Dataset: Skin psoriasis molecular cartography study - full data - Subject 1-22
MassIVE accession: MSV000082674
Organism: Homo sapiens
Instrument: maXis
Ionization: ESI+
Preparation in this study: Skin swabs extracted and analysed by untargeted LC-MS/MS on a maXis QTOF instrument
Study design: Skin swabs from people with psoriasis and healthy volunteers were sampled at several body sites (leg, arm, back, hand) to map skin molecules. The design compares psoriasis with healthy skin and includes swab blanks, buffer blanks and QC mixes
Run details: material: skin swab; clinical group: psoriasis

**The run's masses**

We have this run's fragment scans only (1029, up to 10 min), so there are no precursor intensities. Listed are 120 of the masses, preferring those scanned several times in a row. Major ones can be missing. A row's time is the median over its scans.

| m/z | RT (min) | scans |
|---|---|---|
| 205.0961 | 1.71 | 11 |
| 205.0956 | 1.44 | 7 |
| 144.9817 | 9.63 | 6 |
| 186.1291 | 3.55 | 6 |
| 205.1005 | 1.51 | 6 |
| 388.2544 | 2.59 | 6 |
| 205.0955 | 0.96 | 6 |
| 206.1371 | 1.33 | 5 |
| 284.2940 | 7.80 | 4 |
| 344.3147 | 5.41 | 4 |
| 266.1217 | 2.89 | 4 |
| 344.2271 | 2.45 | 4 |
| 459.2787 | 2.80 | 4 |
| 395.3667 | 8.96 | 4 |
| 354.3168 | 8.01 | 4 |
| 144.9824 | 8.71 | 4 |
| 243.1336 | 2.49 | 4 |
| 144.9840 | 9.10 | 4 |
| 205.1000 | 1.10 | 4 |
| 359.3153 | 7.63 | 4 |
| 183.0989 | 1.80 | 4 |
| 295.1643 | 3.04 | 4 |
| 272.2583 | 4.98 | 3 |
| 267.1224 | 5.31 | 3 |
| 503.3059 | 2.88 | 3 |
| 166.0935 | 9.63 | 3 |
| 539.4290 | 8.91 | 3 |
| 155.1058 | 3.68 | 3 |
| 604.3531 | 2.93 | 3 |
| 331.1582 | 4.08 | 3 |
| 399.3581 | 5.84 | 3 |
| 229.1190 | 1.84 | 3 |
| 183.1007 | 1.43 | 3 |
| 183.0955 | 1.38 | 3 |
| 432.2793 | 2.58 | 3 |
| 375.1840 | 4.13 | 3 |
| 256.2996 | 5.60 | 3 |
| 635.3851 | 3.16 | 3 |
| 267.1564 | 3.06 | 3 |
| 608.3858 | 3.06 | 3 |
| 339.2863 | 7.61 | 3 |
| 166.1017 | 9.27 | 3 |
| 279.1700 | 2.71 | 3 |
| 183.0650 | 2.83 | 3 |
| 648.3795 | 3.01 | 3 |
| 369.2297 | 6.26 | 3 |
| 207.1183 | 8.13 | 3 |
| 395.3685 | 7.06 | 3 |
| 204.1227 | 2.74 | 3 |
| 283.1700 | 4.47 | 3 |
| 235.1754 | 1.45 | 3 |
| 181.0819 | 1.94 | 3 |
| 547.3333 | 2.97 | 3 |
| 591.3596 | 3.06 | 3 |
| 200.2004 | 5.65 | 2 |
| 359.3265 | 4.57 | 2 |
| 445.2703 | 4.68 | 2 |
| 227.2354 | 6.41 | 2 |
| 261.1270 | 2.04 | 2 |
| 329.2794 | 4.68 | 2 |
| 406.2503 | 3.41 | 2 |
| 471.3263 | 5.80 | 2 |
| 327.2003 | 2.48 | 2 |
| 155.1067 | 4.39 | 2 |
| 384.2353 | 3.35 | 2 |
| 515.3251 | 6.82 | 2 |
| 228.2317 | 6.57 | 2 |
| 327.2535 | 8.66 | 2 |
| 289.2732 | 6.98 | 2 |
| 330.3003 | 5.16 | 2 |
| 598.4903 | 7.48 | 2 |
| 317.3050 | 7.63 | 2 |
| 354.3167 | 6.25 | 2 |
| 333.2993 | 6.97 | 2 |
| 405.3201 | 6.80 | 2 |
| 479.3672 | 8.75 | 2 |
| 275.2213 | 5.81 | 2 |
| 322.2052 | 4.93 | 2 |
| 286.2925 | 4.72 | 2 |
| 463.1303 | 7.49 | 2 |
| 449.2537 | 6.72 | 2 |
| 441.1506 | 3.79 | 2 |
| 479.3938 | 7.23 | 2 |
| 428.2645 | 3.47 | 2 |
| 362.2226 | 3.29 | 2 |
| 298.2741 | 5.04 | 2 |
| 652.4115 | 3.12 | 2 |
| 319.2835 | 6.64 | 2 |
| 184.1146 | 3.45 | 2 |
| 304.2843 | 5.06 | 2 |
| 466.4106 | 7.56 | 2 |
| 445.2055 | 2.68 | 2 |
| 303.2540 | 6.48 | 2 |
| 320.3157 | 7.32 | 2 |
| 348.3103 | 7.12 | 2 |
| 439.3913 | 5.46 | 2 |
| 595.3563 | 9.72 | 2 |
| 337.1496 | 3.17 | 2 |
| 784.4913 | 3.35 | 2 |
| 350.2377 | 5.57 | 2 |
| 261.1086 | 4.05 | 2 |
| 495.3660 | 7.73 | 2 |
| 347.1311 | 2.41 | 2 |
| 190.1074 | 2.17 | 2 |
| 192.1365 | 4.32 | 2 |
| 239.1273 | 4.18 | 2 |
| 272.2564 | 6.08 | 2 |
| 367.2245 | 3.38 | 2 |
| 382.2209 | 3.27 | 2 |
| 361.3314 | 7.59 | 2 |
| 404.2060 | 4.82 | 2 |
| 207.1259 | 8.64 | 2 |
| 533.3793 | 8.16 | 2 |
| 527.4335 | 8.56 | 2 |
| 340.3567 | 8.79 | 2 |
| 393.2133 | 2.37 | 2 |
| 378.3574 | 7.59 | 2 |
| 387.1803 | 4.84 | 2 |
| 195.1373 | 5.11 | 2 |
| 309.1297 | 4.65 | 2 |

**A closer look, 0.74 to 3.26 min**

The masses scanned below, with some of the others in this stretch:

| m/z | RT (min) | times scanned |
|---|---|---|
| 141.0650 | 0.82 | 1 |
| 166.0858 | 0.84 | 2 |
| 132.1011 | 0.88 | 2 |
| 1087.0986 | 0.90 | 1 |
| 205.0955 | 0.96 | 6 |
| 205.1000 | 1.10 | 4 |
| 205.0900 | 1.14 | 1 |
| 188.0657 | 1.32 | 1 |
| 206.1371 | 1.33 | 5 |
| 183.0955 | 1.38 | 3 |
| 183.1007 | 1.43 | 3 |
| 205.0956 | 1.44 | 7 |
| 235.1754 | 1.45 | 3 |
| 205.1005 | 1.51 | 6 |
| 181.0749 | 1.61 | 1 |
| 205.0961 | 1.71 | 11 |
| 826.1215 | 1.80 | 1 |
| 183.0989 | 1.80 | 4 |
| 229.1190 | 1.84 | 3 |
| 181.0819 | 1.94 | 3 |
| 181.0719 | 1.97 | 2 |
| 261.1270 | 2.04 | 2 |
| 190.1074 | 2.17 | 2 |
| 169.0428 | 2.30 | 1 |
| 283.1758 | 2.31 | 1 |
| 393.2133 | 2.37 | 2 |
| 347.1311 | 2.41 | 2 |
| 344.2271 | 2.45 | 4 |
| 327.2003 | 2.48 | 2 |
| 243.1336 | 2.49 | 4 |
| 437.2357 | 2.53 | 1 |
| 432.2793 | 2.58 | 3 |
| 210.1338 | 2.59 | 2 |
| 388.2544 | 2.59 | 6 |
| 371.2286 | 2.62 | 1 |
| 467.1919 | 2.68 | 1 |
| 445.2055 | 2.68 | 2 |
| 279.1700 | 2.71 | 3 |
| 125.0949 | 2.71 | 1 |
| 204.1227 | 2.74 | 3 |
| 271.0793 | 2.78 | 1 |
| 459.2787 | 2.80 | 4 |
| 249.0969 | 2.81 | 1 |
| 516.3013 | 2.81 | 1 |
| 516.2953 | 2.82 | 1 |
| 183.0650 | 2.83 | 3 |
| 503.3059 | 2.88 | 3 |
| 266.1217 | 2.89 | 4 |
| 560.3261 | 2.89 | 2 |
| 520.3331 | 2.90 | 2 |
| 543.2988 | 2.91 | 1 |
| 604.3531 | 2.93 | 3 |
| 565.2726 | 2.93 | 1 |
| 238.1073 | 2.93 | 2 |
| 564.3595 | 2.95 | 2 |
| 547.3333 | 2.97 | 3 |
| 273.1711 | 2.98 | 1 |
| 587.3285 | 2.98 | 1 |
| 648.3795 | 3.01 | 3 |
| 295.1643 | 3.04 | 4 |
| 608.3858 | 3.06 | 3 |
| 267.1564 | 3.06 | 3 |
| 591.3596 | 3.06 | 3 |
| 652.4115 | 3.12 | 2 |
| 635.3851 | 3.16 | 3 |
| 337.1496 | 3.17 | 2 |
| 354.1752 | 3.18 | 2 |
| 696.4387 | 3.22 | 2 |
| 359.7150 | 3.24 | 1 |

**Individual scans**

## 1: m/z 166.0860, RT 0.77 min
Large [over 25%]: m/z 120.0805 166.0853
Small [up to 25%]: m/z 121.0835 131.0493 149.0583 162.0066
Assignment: C9H11NO2, seen as [M+H]+; assigned to Phenylalanine, NC(Cc1ccccc1)C(=O)O. Likely class: Carboxylic acids and derivatives.
Annotated peaks: 120.0805 C8H10N+ phenylalanine immonium; 149.0583 C9H9O2+ (loss of NH3); 166.0853 C9H12NO2+ (precursor)
Chance of each structure for C9H11NO2 [M+H]+: 0.93 Phenylalanine, NC(Cc1ccccc1)C(=O)O; 0.07 not listed

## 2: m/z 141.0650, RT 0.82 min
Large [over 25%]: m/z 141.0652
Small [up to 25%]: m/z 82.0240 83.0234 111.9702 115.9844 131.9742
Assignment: Ion formula probably C6H9N2O2+.

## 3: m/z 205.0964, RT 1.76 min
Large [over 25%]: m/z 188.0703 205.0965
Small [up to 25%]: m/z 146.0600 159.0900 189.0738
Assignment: The ion is C11H13N2O2+. Likely class: Indoles and derivatives.
Annotated peaks: 146.0600 C9H8NO+ (loss of C2H5NO); 188.0703 C11H10NO2+ (loss of NH3); 205.0965 C11H13N2O2+ (precursor)

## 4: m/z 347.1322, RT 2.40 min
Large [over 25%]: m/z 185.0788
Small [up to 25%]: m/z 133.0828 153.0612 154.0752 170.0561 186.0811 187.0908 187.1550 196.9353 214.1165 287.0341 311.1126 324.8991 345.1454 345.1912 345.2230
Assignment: Likely formula C15H22O9 ([M+H]+, ion C15H23O9+). Much of the strong signal is not assigned to this ion.

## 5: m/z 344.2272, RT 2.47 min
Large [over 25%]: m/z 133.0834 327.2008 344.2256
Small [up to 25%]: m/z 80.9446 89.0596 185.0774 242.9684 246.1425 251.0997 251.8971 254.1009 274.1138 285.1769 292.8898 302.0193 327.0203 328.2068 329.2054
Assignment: C14H30O8, seen as [M+NH4]+; assigned to heptaethylene glycol, OCCOCCOCCOCCOCCOCCOCCO. A better scan would help confirm this.
Annotated peaks: 89.0596 C4H9O2+ (*CCOCCO); 327.2008 C14H31O8+ (loss of NH3); 344.2256 C14H34NO8+ (precursor)
Chance of each structure for C14H30O8 [M+NH4]+: 0.91 heptaethylene glycol, OCCOCCOCCOCCOCCOCCOCCO; 0.09 not listed

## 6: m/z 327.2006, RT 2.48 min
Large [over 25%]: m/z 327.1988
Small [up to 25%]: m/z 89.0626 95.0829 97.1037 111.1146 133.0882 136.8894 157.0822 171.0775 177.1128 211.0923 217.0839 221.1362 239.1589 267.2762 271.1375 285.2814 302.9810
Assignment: Elutes with scan 5, and the two masses fit one molecule, C14H30O8, as [M+NH4]+ there and [M+H]+ here. That would make the ion C14H31O8+.

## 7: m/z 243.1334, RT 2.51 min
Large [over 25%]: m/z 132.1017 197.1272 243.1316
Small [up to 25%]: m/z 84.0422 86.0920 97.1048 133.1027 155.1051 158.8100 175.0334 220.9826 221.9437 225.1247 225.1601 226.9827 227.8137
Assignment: Likely formula C11H18N2O4 ([M+H]+, ion C11H19N2O4+). Likely class: Carboxylic acids and derivatives.
Annotated peaks: 132.1017 C6H14NO2+ (loss of C5H5NO2); 197.1272 C10H17N2O2+ (loss of CH2O2); 225.1247 C11H17N2O3+ (loss of H2O); 243.1316 C11H19N2O4+ (precursor)
Chance of each structure for C11H18N2O4 [M+H]+: 0.35 Pyroglutamylleucine, CC(C)CC(NC(=O)C1CCC(=O)N1)C(=O)O; 0.05 PyroglutamylIsoleucine, CCC(C)C(NC(=O)C1CCC(=O)N1)C(=O)O; 0.05 2-[(5-oxopyrrolidine-2-carbonyl)amino]hexanoic acid, CCCCC(NC(=O)C1CCC(=O)N1)C(=O)O; 0.55 not listed

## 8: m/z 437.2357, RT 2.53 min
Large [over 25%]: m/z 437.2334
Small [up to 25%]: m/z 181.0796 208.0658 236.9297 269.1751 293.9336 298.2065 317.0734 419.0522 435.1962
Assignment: Ion formula probably C18H38NaO10+. Another ion of the same compound would help confirm this.

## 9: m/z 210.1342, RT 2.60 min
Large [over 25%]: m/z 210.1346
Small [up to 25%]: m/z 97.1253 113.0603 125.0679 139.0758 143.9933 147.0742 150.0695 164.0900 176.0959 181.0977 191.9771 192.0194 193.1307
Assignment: Ion formula probably C9H16N5O+.

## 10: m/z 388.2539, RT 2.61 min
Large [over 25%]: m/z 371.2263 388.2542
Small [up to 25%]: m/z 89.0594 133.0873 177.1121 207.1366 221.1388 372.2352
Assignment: [M+NH4]+ of C16H34O9, probably Octaethylene glycol, OCCOCCOCCOCCOCCOCCOCCOCCO. Likely class: Organooxygen compounds.
Annotated peaks: 177.1121 C8H17O4+ (*CCOCCOCCOCCO); 207.1366 C13H19O2+; 371.2263 C16H35O9+ (loss of NH3); 388.2542 C16H38NO9+ (precursor)
Chance of each structure for C16H34O9 [M+NH4]+: 0.87 Octaethylene glycol, OCCOCCOCCOCCOCCOCCOCCOCCO; 0.13 not listed

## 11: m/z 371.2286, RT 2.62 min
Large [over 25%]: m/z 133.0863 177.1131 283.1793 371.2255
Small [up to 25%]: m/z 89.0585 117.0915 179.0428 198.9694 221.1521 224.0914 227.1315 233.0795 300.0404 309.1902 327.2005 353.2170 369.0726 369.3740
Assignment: Appears at about the same time as scan 10, and together they fit one molecule, C16H34O9, as [M+NH4]+ there and [M+H]+ here. The ion is then C16H35O9+.
Annotated peaks: 89.0585 C4H9O2+; 117.0915 C6H13O2+; 133.0863 C6H13O3+; 177.1131 C8H17O4+ (loss of C8H18O5); 221.1521 C14H21O2+; 309.1902 C14H29O7+ (loss of C2H6O2); 327.2005 C14H31O8+ (loss of C2H4O); 353.2170 C16H33O8+ (loss of H2O); 371.2255 C16H35O9+ (precursor)

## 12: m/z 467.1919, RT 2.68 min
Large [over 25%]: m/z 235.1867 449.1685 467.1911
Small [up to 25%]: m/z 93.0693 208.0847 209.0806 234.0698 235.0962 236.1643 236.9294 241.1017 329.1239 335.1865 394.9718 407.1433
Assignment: Ion formula probably C21H32NaO10+. Another ion of the same compound would help confirm this.

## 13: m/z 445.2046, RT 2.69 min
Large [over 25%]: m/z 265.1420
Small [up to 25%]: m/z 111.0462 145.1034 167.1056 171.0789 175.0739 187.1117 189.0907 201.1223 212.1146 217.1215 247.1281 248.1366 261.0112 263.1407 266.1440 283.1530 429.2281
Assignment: [M+H]+ of C21H32O10; a weak lead is dihydrophaseic acid 4-O-glucoside, CC(C=CC1(O)C2(C)COC1(C)CC(OC1OC(CO)C(O)C(O)C1O)C2)=CC(=O)O or something close to it. Likely class: Prenol lipids.
Annotated peaks: 167.1056 C10H15O2+; 187.1117 C13H15O+; 217.1215 C14H17O2+; 265.1420 C15H21O4+ (loss of C6H12O6); 283.1530 C15H23O5+ (loss of C6H10O5)

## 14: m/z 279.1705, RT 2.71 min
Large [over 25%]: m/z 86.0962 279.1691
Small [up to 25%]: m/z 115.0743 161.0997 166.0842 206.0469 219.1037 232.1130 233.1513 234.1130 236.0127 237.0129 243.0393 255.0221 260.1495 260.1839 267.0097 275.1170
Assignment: Likely formula C15H22N2O3 ([M+H]+, ion C15H23N2O3+).

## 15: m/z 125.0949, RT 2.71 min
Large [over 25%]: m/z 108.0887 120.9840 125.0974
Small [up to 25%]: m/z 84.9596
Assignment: Ion formula probably C8H13O+. A better scan would help confirm this.

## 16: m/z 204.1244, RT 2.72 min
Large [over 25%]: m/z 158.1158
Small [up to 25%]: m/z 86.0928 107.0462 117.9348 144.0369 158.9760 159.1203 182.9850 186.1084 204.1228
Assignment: Ion formula probably C9H18NO4+. A better scan would help confirm this.

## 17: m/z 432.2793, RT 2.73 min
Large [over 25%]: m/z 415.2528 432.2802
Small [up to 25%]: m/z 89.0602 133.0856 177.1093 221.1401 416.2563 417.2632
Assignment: [M+NH4]+ of C18H38O10, probably Nonaethylene glycol, OCCOCCOCCOCCOCCOCCOCCOCCOCCO. Likely class: Organooxygen compounds.
Annotated peaks: 89.0602 C4H9O2+ (*CCOCCO); 133.0856 C6H13O3+ (*CCOCCOCCO); 415.2528 C18H39O10+ (loss of NH3); 432.2802 C18H42NO10+ (precursor)
Chance of each structure for C18H38O10 [M+NH4]+: 0.86 Nonaethylene glycol, OCCOCCOCCOCCOCCOCCOCCOCCOCCO; 0.14 not listed

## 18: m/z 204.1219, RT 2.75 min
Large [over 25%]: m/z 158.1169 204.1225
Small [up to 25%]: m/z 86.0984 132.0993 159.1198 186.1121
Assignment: The ion is C9H18NO4+. Likely class: Carboxylic acids and derivatives.
Annotated peaks: 158.1169 C8H16NO2+ (loss of CH2O2); 186.1121 C9H16NO3+ (loss of H2O); 204.1225 C9H18NO4+ (precursor)

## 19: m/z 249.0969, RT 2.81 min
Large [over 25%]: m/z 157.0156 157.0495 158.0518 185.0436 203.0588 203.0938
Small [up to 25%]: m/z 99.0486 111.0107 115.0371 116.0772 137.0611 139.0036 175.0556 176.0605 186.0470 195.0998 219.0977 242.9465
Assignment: The ion is C10H17O7+. A better scan would help confirm this.

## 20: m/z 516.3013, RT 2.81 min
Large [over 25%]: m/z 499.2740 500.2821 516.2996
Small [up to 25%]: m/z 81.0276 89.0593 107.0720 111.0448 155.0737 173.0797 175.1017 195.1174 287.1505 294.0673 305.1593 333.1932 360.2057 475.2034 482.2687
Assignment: Precursor loses NH3 to 499.2740. Small ions: 111.0448 C6H7O2+, 89.0593 C4H9O2+. No formula scored well. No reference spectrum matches.

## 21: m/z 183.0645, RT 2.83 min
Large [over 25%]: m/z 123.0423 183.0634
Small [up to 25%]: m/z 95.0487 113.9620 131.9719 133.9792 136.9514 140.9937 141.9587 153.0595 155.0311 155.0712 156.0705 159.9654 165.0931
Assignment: The ion is C9H11O4+.

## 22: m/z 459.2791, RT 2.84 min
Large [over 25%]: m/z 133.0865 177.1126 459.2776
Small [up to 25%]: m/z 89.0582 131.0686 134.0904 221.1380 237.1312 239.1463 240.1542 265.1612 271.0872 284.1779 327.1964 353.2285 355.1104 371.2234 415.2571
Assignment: [M+H]+ of C20H42O11, probably decaethylene glycol, OCCOCCOCCOCCOCCOCCOCCOCCOCCOCCO. A better scan would help confirm this.
Annotated peaks: 133.0865 C6H13O3+ (*CCOCCOCCO); 177.1126 C8H17O4+ (*CCOCCOCCOCCO); 221.1380 C10H21O5+ (*CCOCCOCCOCCOCCO); 237.1312 C10H21O6+ (*OCCOCCOCCOCCOCCO); 459.2776 C20H43O11+ (precursor)
Chance of each structure for C20H42O11 [M+H]+: 0.77 decaethylene glycol, OCCOCCOCCOCCOCCOCCOCCOCCOCCOCCO; 0.23 not listed

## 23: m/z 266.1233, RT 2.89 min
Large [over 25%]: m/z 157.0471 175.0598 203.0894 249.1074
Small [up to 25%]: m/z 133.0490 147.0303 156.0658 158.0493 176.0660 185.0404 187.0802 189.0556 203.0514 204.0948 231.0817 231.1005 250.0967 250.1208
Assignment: The ion is C10H20NO7+. A better scan would help confirm this. Much of the strong signal is not assigned to this ion.

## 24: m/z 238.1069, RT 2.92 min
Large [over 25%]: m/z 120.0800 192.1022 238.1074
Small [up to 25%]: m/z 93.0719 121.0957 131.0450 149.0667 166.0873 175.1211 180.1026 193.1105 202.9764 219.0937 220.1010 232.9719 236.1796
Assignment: [M+H]+ of C12H15NO4; a weak lead is N-lactoyl-phenylalanine, CC(O)C(=O)NC(Cc1ccccc1)C(=O)O or something close to it. Likely class: Carboxylic acids and derivatives. A better scan would help confirm this.
Annotated peaks: 120.0800 C8H10N+ (loss of C4H6O4); 166.0873 C9H12NO2+ (loss of C3H4O2); 180.1026 C10H14NO2+ (loss of C2H2O2); 192.1022 C11H14NO2+ (loss of CH2O2); 193.1105 C11H15NO2+•; 238.1074 C12H16NO4+ (precursor)
Chance of each structure for C12H15NO4 [M+H]+: 0.29 N-lactoyl-phenylalanine, CC(O)C(=O)NC(Cc1ccccc1)C(=O)O; 0.05 3-hydroxypropionyl phenylalanine, O=C(CCO)NC(Cc1ccccc1)C(=O)O; 0.66 not listed

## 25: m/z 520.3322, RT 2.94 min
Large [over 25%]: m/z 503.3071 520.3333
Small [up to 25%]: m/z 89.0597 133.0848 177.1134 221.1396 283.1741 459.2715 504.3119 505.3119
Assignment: [M+NH4]+ of C22H46O12, probably undecaethylene glycol, OCCOCCOCCOCCOCCOCCOCCOCCOCCOCCOCCO. Likely class: Organooxygen compounds.
Annotated peaks: 89.0597 C4H9O2+ (*CCOCCO); 133.0848 C6H13O3+ (*CCOCCOCCO); 177.1134 C11H15NO+•; 221.1396 C10H21O5+ (*CCOCCOCCOCCOCCO); 283.1741 C12H27O7+ (*OCCOCCOCCOCCOCCOCCO); 503.3071 C22H47O12+ (loss of NH3); 520.3333 C22H50NO12+ (precursor)
Chance of each structure for C22H46O12 [M+NH4]+: 0.85 undecaethylene glycol, OCCOCCOCCOCCOCCOCCOCCOCCOCCOCCOCCO; 0.15 not listed

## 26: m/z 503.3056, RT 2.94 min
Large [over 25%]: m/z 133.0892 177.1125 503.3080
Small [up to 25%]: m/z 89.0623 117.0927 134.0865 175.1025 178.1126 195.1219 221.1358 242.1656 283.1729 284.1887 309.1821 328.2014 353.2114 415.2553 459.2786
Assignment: Appears at about the same time as scan 25, and together they fit one molecule, C22H46O12, as [M+NH4]+ there and [M+H]+ here. [M+H]+ of C22H46O12, probably undecaethylene glycol, OCCOCCOCCOCCOCCOCCOCCOCCOCCOCCOCCO. Likely class: Organooxygen compounds.
Annotated peaks: 177.1125 C8H17O4+ (*CCOCCOCCOCCO); 195.1219 C8H19O5+ (*OCCOCCOCCOCCO); 283.1729 C12H27O7+ (*OCCOCCOCCOCCOCCOCCO); 415.2553 C18H39O10+ (*OCCOCCOCCOCCOCCOCCOCCOCCOCCO); 459.2786 C20H43O11+ (loss of C2H4O); 503.3080 C22H47O12+ (precursor)
Chance of each structure for C22H46O12 [M+H]+: 0.83 undecaethylene glycol, OCCOCCOCCOCCOCCOCCOCCOCCOCCOCCOCCO; 0.17 not listed

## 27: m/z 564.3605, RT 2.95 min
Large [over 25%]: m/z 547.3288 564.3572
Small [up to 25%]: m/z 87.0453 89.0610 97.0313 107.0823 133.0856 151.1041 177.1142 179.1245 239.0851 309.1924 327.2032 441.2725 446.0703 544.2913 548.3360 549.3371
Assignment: The ion is C24H54NO13+. Likely class: Organooxygen compounds. A better scan would help confirm this.
Annotated peaks: 133.0856 C6H13O3+; 177.1142 C11H15NO+•; 327.2032 C14H31O8+; 547.3288 C24H51O13+ (loss of NH3); 564.3572 C24H54NO13+ (precursor)

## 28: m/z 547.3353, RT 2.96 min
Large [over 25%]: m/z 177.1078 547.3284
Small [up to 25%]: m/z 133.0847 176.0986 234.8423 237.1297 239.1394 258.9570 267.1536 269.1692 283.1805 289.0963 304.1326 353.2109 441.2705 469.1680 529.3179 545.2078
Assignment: The ion is C24H51O13+. A better scan would help confirm this.

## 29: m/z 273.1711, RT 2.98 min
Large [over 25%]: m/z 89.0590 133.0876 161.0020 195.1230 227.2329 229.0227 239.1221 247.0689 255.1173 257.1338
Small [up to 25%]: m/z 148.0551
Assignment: Precursor loses C6H6 to 195.1230. Small ions: 89.0590 C4H9O2+. No formula scored well. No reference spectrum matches.

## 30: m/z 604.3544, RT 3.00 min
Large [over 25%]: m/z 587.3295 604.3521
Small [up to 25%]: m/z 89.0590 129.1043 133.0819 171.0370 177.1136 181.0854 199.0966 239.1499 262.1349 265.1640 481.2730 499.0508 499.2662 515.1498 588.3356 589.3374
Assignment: The ion is C26H54NO14+. A better scan would help confirm this.
Annotated peaks: 89.0590 C4H9O2+; 177.1136 C11H15NO+•; 181.0854 C10H13O3+; 199.0966 C10H15O4+; 239.1499 C10H23O6+; 262.1349 C19H18O+•; 265.1640 C12H25O6+; 587.3295 C26H51O14+ (loss of NH3); 604.3521 C26H54NO14+ (precursor)

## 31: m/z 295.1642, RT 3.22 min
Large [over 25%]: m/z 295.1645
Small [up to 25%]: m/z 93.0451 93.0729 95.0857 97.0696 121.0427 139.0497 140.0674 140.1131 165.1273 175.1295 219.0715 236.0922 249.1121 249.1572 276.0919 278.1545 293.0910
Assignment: Ion formula probably C15H23N2O4+. A better scan would help confirm this.

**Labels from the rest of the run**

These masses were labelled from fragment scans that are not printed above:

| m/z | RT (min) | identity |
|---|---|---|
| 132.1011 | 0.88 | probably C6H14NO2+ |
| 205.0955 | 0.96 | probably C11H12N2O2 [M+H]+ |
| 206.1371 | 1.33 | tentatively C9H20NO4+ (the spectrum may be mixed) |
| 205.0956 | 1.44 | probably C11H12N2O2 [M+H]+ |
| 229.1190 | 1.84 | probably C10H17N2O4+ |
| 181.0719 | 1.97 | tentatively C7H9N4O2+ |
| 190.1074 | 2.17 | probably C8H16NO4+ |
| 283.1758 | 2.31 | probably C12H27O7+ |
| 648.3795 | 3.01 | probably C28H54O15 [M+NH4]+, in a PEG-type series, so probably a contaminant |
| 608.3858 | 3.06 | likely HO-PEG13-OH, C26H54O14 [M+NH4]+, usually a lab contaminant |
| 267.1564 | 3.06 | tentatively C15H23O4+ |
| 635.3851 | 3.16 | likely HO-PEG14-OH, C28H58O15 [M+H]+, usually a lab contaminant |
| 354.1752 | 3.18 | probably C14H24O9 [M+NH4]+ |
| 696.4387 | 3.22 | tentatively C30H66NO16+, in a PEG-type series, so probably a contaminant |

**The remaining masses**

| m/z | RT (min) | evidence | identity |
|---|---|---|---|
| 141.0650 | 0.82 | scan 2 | tentatively C6H9N2O2+ |
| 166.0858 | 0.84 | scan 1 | Phenylalanine, C9H11NO2 [M+H]+ |
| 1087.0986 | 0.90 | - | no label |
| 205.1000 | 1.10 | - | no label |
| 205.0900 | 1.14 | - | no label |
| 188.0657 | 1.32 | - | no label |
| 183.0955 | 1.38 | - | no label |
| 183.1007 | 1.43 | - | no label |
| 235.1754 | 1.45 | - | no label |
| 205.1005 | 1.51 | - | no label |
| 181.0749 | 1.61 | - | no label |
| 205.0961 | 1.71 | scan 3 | C11H13N2O2+ |
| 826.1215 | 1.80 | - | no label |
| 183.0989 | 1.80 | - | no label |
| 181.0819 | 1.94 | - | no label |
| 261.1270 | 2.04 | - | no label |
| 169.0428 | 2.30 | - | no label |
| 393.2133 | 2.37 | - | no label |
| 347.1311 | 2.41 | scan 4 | probably C15H22O9 [M+H]+ (the spectrum may be mixed) |
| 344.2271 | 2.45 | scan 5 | likely heptaethylene glycol, C14H30O8 [M+NH4]+, usually a lab contaminant |
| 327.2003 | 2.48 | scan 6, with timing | probably [M+H]+ of the molecule that gives 344.2271 (likely heptaethylene glycol), usually a lab contaminant |
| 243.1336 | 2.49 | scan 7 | probably C11H18N2O4 [M+H]+ |
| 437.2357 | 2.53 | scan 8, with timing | probably [M+Na]+ of the molecule that gives 432.2793 (likely Nonaethylene glycol), usually a lab contaminant |
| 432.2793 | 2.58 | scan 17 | likely Nonaethylene glycol, C18H38O10 [M+NH4]+, usually a lab contaminant |
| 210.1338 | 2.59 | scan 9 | tentatively C9H16N5O+ |
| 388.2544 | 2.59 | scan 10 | likely Octaethylene glycol, C16H34O9 [M+NH4]+, usually a lab contaminant |
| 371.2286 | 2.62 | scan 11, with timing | probably [M+H]+ of the molecule that gives 388.2544 (likely Octaethylene glycol), usually a lab contaminant |
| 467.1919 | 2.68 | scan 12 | tentatively C21H32NaO10+ |
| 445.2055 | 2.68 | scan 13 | tentatively dihydrophaseic acid 4-O-glucoside or an isomer, C21H32O10 [M+H]+ |
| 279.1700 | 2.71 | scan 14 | probably C15H22N2O3 [M+H]+ |
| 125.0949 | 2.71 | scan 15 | tentatively C8H13O+ |
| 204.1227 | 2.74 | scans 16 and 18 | tentatively C9H18NO4+ |
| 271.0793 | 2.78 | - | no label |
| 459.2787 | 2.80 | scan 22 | likely decaethylene glycol, C20H42O11 [M+H]+, usually a lab contaminant |
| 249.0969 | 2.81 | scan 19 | probably C10H17O7+ |
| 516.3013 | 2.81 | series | probably a PEG-type polymer or detergent, in a series with steps of C2H4O |
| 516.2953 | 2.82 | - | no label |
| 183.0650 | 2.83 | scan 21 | probably C9H11O4+ |
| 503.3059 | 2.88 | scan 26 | likely undecaethylene glycol, C22H46O12 [M+H]+, usually a lab contaminant |
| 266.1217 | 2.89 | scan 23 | probably C10H20NO7+ (the spectrum may be mixed) |
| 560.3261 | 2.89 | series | probably a PEG-type polymer or detergent, in a series with steps of C2H4O |
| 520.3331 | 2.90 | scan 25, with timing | probably [M+NH4]+ of the molecule that gives 503.3059 (likely undecaethylene glycol), usually a lab contaminant |
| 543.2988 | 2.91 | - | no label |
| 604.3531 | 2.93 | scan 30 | probably C26H54NO14+, in a PEG-type series, so probably a contaminant |
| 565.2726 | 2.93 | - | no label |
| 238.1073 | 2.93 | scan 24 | tentatively N-lactoyl-phenylalanine or an isomer, C12H15NO4 [M+H]+ |
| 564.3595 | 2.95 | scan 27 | probably C24H54NO13+, in a PEG-type series, so probably a contaminant |
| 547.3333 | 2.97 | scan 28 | probably C24H51O13+, in a PEG-type series, so probably a contaminant |
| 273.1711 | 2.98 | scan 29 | no label |
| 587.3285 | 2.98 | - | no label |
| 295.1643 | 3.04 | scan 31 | tentatively C15H23N2O4+ |
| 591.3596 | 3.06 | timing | probably [M+H]+ of the molecule that gives 608.3858 (likely HO-PEG13-OH), usually a lab contaminant |
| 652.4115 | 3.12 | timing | probably [M+NH4]+ of the molecule that gives 635.3851 (likely HO-PEG14-OH), usually a lab contaminant |
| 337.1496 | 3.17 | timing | probably [M+H]+ of the molecule that gives 354.1752 (C14H24O9) |
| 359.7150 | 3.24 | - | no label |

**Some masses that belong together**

- At 2.45 min, 2 masses probably come from one molecule, likely heptaethylene glycol (C14H30O8), usually a lab contaminant: 344.2271 [M+NH4]+ and 327.2003 [M+H]+.
- At 2.58 min, 2 masses probably come from one molecule, likely Nonaethylene glycol (C18H38O10), usually a lab contaminant: 432.2793 [M+NH4]+ and 437.2357 [M+Na]+.
- At 2.59 min, 2 masses probably come from one molecule, likely Octaethylene glycol (C16H34O9), usually a lab contaminant: 388.2544 [M+NH4]+ and 371.2286 [M+H]+.
- At 2.88 min, 2 masses probably come from one molecule, likely undecaethylene glycol (C22H46O12), usually a lab contaminant: 503.3059 [M+H]+ and 520.3331 [M+NH4]+.
- At 3.06 min, 2 masses probably come from one molecule, likely HO-PEG13-OH (C26H54O14), usually a lab contaminant: 608.3858 [M+NH4]+ and 591.3596 [M+H]+.
- At 3.16 min, 2 masses probably come from one molecule, likely HO-PEG14-OH (C28H58O15), usually a lab contaminant: 635.3851 [M+H]+ and 652.4115 [M+NH4]+.
- At 3.18 min, 2 masses probably come from one molecule, C14H24O9: 354.1752 [M+NH4]+ and 337.1496 [M+H]+.